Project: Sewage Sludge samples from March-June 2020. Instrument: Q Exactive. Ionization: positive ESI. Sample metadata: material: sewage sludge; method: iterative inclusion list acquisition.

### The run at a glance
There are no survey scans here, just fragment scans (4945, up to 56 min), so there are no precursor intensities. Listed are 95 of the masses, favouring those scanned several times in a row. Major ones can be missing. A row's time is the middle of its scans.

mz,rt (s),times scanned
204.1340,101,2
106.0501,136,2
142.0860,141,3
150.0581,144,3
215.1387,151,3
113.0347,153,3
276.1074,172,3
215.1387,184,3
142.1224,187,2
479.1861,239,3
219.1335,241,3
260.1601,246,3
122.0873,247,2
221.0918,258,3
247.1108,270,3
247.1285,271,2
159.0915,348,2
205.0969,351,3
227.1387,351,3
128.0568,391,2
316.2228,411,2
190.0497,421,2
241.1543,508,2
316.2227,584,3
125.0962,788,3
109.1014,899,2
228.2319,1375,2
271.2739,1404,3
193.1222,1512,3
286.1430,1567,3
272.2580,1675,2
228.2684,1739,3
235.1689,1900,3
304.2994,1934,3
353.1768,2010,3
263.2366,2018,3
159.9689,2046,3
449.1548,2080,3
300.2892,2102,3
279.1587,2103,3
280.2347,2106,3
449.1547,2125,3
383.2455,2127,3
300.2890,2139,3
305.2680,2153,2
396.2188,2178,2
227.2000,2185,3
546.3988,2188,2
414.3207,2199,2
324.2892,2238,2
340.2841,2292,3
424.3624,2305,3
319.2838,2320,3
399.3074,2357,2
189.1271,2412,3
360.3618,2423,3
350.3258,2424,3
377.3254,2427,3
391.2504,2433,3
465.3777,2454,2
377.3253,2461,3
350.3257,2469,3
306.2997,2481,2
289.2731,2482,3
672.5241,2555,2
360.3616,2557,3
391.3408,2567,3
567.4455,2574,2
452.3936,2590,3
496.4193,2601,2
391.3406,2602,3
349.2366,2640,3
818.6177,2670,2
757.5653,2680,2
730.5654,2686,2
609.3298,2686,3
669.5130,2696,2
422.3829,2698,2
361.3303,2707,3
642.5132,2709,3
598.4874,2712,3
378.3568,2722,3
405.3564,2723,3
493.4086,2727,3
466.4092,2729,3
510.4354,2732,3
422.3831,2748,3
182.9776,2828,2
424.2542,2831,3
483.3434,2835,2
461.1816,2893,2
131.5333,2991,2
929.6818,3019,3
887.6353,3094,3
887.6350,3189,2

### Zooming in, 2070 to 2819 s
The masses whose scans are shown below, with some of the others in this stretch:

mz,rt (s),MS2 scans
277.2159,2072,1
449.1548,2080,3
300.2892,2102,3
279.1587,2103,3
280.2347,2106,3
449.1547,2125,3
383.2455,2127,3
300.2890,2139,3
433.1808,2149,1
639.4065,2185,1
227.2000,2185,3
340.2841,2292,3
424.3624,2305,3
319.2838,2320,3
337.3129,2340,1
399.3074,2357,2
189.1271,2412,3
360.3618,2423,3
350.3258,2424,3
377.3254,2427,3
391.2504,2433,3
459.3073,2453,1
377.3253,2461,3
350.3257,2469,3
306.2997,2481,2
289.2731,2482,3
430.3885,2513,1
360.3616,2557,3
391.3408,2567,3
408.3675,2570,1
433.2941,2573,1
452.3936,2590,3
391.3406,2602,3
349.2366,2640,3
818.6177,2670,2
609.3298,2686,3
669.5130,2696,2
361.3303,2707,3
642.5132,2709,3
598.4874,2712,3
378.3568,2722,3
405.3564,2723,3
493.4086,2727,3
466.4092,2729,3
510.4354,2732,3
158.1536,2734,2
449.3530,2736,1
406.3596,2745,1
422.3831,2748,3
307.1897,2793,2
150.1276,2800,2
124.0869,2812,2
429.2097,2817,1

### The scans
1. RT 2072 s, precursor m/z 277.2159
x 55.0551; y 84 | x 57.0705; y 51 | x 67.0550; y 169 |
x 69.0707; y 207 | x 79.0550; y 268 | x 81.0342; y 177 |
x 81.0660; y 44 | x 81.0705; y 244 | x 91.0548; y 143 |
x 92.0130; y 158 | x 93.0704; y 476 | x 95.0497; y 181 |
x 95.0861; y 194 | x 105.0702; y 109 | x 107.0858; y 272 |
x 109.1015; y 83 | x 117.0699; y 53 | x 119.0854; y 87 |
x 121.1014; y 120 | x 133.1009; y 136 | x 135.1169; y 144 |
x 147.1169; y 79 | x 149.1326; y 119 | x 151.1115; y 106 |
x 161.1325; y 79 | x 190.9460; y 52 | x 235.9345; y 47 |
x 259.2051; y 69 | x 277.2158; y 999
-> Tentatively the lipid FA 18:3;O (C18H30O3, [M+H-H2O]+).
Peaks: 55.0551: C4H7+; 57.0705: C4H9+; 67.0550: C5H7+; 69.0707: C5H9+; 79.0550: C6H7+; 81.0342: C5H5O+; 81.0705: C6H9+; 91.0548: C7H7+; 93.0704: C7H9+; 95.0497: C6H7O+; 95.0861: C7H11+; 105.0702: C8H9+; 107.0858: C8H11+; 109.1015: C8H13+; 117.0699: C9H9+; 119.0854: C9H11+; 121.1014: C9H13+; 133.1009: C10H13+; 135.1169: C10H15+; 147.1169: C11H15+; 149.1326: C11H17+; 151.1115: C10H15O+; 161.1325: C12H17+; 277.2158: precursor

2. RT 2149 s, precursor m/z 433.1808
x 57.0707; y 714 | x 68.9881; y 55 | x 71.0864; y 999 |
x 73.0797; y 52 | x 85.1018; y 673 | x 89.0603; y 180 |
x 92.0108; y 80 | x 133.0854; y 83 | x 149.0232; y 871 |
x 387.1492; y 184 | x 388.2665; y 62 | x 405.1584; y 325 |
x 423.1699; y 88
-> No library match. Formula: undetermined. By mass alone: 89.0603 C4H9O2+, 85.1018 C6H13+. Often a marker: 89.0603 (polyethylene glycol unit); isomers are possible.

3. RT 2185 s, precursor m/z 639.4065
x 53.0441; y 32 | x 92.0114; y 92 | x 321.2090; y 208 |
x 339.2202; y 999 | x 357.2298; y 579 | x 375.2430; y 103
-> Best ion formula, uncertain: C33H60NaO10+. This ion alone may not settle the call.

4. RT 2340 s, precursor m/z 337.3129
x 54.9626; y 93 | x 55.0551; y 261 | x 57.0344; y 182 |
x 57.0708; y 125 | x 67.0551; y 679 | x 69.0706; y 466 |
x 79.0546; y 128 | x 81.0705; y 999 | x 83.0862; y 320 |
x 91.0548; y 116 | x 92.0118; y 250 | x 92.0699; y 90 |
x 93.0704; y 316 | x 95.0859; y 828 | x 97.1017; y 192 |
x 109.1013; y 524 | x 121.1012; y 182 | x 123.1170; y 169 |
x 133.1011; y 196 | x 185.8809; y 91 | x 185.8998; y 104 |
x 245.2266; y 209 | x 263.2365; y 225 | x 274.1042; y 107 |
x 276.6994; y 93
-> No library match. Formula: undetermined. By mass alone: 133.1011 C10H13+, 123.1170 C9H15+, 121.1012 C9H13+, 109.1013 C8H13+, 97.1017 C7H13+, 95.0859 C7H11+, 93.0704 C7H9+, 91.0548 C7H7+, 83.0862 C6H11+, 81.0705 C6H9+, 79.0546 C6H7+.

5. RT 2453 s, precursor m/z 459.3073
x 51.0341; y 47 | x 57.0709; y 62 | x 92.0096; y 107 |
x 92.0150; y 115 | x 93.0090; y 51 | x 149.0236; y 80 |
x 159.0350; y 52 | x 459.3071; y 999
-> The ion is C23H48KO6+. This ion alone may not settle the call.

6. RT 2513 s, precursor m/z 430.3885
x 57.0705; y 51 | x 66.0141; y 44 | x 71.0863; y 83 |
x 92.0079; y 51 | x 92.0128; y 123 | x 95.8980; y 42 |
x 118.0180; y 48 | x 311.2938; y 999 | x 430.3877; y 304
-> The ion is C25H52NO4+.

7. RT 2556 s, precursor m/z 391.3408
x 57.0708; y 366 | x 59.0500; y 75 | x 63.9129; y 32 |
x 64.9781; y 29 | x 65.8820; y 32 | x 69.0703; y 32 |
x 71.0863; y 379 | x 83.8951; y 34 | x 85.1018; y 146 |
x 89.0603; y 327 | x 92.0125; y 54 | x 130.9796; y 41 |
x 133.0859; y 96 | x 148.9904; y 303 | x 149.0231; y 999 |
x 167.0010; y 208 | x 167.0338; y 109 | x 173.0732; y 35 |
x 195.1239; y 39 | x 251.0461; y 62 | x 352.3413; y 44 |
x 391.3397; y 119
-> Best ion formula, uncertain: C22H47O5+.

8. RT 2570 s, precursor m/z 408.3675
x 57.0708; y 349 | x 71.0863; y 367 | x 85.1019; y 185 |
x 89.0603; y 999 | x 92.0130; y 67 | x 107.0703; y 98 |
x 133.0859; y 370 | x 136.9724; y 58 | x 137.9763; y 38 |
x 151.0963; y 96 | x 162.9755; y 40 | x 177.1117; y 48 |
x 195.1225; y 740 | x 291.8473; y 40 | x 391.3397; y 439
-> Tentatively 2-[2-[2-(2-tetradecoxyethoxy)ethoxy]ethoxy]ethanol, CCCCCCCCCCCCCCOCCOCCOCCOCCO or a related isomer (C22H46O5, [M+NH4]+). Class: Organooxygen compounds.
Peaks: 57.0708: C4H9+; 71.0863: C5H11+; 85.1019: C6H13+; 107.0703: C4H11O3+; 151.0963: C6H15O4+; 195.1225: C8H19O5+

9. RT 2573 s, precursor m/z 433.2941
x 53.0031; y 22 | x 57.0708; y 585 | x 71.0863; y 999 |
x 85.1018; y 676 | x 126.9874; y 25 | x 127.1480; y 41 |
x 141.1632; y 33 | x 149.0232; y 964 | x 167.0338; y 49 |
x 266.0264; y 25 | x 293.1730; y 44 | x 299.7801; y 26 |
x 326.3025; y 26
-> Best ion formula, uncertain: C26H41O5+. The call may need more than this one scan.
Peaks: 57.0708: C4H9+; 71.0863: C5H11+; 85.1018: C6H13+; 127.1480: C9H19+; 149.0232: C8H5O3+; 167.0338: C8H7O4+

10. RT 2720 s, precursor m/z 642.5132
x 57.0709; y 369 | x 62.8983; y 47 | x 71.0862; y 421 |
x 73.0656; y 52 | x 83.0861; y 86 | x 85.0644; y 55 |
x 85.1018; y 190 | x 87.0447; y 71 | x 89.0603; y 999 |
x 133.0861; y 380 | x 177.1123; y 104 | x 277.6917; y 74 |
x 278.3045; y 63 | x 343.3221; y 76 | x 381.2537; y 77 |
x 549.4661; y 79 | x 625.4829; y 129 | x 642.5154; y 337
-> Likely formula C33H68O10 ([M+NH4]+, ion C33H72NO10+). Class: Organooxygen compounds.
Peaks: 57.0709: C4H9+; 71.0862: C5H11+; 73.0656: C4H9O+; 83.0861: C6H11+; 85.0644: C5H9O+; 85.1018: C6H13+; 87.0447: C4H7O2+; 89.0603: C4H9O2+; 133.0861: C6H13O3+; 177.1123: C8H17O4+; 343.3221: C21H43O3+; 642.5154: precursor

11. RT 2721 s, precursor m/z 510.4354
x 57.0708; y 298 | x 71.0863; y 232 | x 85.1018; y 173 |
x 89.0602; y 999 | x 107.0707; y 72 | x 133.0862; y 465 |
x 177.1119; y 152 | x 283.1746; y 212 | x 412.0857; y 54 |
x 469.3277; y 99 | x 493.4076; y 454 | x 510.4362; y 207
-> Likely formula C27H56O7 ([M+NH4]+, ion C27H60NO7+).
Possible structures for C27H56O7 [M+NH4]+ (probability): CCCCCCCCCCCCCCCOCCOCCOCCOCCOCCOCCO 57%; none of these 43%
Peaks: 57.0708: C4H9+; 71.0863: C5H11+; 85.1018: C6H13+; 107.0707: C4H11O3+; 510.4362: precursor

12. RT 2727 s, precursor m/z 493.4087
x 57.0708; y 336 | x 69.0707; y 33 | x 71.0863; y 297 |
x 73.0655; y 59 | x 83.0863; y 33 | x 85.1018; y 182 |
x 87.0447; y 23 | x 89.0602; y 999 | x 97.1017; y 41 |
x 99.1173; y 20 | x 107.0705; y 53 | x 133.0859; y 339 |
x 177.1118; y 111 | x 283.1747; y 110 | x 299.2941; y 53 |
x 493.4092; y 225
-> Elutes with scan 11, and the two masses fit one molecule, C27H56O7, as [M+NH4]+ there and [M+H]+ here. Tentatively CCCCCCCCCCCCCCCOCCOCCOCCOCCOCCOCCO or a related isomer (C27H56O7, [M+H]+). Class: Organooxygen compounds.
Peaks: 57.0708: C4H9+; 71.0863: C5H11+; 73.0655: C4H9O+; 85.1018: C6H13+; 97.1017: C7H13+; 107.0705: C4H11O3+; 493.4092: precursor

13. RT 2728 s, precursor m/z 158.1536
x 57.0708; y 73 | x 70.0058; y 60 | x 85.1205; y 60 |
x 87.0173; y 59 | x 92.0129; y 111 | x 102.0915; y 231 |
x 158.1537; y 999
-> Likely formula C9H19NO ([M+H]+, ion C9H20NO+).
Possible structures for C9H19NO [M+H]+ (probability): N,N-dibutylformamide, CCCCN(C=O)CCCC 22%; N-tert-butyl-2,2-dimethylpropanamide, CC(C)(C)NC(=O)C(C)(C)C 3%; none of these 75%
Peaks: 57.0708: C4H9+; 102.0915: C5H12NO+; 158.1537: precursor

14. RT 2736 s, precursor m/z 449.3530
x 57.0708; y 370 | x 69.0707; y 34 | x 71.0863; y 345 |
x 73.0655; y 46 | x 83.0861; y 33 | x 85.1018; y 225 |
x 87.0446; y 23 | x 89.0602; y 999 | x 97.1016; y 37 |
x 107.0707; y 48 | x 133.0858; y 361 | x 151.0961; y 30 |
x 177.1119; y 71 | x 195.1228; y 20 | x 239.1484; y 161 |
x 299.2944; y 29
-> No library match. Formula: undetermined. By mass alone: 89.0602 C4H9O2+, 85.1018 C6H13+. Often a marker: 89.0602 (polyethylene glycol unit); isomers are possible.

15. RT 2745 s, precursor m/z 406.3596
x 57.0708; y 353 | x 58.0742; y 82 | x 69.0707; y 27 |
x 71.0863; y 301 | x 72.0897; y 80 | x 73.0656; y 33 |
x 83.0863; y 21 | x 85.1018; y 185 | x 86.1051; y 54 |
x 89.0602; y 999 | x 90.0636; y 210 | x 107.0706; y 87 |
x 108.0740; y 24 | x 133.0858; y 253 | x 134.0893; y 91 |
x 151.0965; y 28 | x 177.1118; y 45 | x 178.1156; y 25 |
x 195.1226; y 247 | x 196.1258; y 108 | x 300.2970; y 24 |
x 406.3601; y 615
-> Tentatively 2-[2-[2-(2-pentadecoxyethoxy)ethoxy]ethoxy]ethanol, CCCCCCCCCCCCCCCOCCOCCOCCOCCO or a related isomer (C23H48O5, [M+H]+). The selected precursor is its M+1 isotope peak.

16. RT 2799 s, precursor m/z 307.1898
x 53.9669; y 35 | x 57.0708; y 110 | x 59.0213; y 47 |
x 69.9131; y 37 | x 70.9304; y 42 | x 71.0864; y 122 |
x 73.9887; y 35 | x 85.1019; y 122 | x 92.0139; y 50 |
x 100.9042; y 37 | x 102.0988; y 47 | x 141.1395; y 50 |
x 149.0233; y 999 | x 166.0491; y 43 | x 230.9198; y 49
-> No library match. Tentative formulas, best first: C18H27O4+ 0.23. By mass alone: 149.0233 C8H5O3+, 85.1019 C6H13+. Often a marker: 149.0233 (phthalate); isomers are possible.

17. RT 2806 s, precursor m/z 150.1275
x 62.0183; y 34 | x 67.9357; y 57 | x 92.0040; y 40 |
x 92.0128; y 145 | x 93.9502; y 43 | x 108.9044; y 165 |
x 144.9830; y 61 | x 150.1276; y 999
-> Best ion formula, uncertain: C10H16N+.

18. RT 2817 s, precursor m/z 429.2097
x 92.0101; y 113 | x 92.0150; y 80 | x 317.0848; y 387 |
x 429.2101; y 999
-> The ion is C20H38NaO4S2+. This ion alone may not settle the call.

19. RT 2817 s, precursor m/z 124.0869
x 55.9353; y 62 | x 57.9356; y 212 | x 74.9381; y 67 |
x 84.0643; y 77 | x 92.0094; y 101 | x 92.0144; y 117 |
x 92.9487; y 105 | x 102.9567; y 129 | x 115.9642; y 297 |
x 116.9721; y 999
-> Reads as inorganic or metal-containing ion.

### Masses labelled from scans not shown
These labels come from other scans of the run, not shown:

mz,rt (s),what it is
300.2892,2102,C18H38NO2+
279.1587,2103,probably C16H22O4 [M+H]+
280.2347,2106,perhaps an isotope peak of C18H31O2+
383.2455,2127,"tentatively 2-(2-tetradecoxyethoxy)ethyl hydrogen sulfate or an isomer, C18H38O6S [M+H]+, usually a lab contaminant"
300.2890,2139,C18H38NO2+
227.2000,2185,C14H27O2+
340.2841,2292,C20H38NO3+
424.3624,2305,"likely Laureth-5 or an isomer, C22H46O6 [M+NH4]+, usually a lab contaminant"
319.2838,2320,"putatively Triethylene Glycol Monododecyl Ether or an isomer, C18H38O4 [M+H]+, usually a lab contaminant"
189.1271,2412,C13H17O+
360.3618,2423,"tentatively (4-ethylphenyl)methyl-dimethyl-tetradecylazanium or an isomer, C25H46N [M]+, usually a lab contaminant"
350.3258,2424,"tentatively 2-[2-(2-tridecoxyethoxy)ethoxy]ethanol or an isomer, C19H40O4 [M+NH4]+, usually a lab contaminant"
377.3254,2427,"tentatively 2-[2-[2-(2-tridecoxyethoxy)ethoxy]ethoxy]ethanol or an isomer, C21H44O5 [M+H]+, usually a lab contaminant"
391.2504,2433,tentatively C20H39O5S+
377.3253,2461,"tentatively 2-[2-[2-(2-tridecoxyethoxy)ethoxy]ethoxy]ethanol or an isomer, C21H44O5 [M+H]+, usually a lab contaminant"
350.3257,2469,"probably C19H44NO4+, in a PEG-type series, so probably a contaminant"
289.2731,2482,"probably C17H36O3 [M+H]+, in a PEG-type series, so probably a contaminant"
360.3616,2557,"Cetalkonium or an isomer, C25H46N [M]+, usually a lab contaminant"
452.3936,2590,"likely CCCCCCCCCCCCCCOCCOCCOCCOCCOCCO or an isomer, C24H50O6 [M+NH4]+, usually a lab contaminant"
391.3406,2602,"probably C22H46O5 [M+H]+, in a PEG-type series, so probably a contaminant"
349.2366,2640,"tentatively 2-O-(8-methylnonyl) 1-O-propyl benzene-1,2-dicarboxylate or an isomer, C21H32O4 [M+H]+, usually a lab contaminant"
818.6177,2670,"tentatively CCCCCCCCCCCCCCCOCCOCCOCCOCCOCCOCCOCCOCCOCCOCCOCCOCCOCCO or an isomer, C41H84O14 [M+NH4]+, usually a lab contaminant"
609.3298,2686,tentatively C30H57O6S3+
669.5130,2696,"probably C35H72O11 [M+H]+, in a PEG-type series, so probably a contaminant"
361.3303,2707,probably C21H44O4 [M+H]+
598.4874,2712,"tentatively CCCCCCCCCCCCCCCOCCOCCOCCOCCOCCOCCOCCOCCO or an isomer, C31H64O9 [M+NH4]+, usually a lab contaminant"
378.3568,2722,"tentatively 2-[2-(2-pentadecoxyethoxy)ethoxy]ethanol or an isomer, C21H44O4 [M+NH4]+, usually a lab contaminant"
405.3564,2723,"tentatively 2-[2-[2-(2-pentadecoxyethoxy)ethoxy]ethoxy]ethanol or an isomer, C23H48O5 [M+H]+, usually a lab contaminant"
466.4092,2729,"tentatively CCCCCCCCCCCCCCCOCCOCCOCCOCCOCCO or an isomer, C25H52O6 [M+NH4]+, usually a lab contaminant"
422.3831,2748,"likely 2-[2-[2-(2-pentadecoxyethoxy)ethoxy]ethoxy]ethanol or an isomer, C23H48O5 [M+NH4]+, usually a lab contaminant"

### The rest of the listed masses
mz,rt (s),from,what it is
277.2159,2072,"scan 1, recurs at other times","tentatively FA 18:3;O, C18H30O3 [M+H-H2O]+ (perhaps background, or a peak's tail)"
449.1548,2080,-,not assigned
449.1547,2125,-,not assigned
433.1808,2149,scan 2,not assigned
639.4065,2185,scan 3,tentatively C33H60NaO10+
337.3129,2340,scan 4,not assigned
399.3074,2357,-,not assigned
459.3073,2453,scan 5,probably C23H48KO6+
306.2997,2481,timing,"probably [M+NH4]+ of the molecule that gives 289.2731 (C17H36O3), in a PEG-type series, so probably a contaminant"
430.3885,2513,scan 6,probably C25H52NO4+
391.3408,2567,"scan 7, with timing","probably [M+H]+ of the molecule that gives 408.3675 (C22H46O5), usually a lab contaminant"
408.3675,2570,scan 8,"tentatively 2-[2-[2-(2-tetradecoxyethoxy)ethoxy]ethoxy]ethanol or an isomer, C22H46O5 [M+NH4]+, usually a lab contaminant"
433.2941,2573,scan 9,tentatively C26H41O5+
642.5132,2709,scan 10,"probably C33H68O10 [M+NH4]+, in a PEG-type series, so probably a contaminant"
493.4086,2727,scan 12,"tentatively CCCCCCCCCCCCCCCOCCOCCOCCOCCOCCOCCO or an isomer, C27H56O7 [M+H]+, usually a lab contaminant"
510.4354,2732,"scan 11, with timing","probably [M+NH4]+ of the molecule that gives 493.4086 (tentatively CCCCCCCCCCCCCCCOCCOCCOCCOCCOCCOCCO or an isomer), usually a lab contaminant"
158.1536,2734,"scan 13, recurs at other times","probably C9H19NO [M+H]+ (perhaps background, or a peak's tail)"
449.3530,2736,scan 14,not assigned
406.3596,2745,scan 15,perhaps an isotope peak of C23H49O5+
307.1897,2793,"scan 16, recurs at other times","not assigned (perhaps background, or a peak's tail)"
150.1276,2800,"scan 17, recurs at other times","tentatively C10H16N+ (perhaps background, or a peak's tail)"
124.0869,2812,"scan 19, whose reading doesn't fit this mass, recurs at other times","not assigned (perhaps background, or a peak's tail)"
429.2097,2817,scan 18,probably C20H38NaO4S2+

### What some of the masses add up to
- At 2482 s, 2 masses probably come from one molecule, C17H36O3, in a PEG-type series, so probably a contaminant: 289.2731 [M+H]+ and 306.2997 [M+NH4]+.
- At 2570 s, 2 masses probably come from one molecule, tentatively 2-[2-[2-(2-tetradecoxyethoxy)ethoxy]ethoxy]ethanol or an isomer (C22H46O5), usually a lab contaminant: 408.3675 [M+NH4]+ and 391.3408 [M+H]+.
- At 2727 s, 2 masses probably come from one molecule, tentatively CCCCCCCCCCCCCCCOCCOCCOCCOCCOCCOCCO or an isomer (C27H56O7), usually a lab contaminant: 493.4086 [M+H]+ and 510.4354 [M+NH4]+.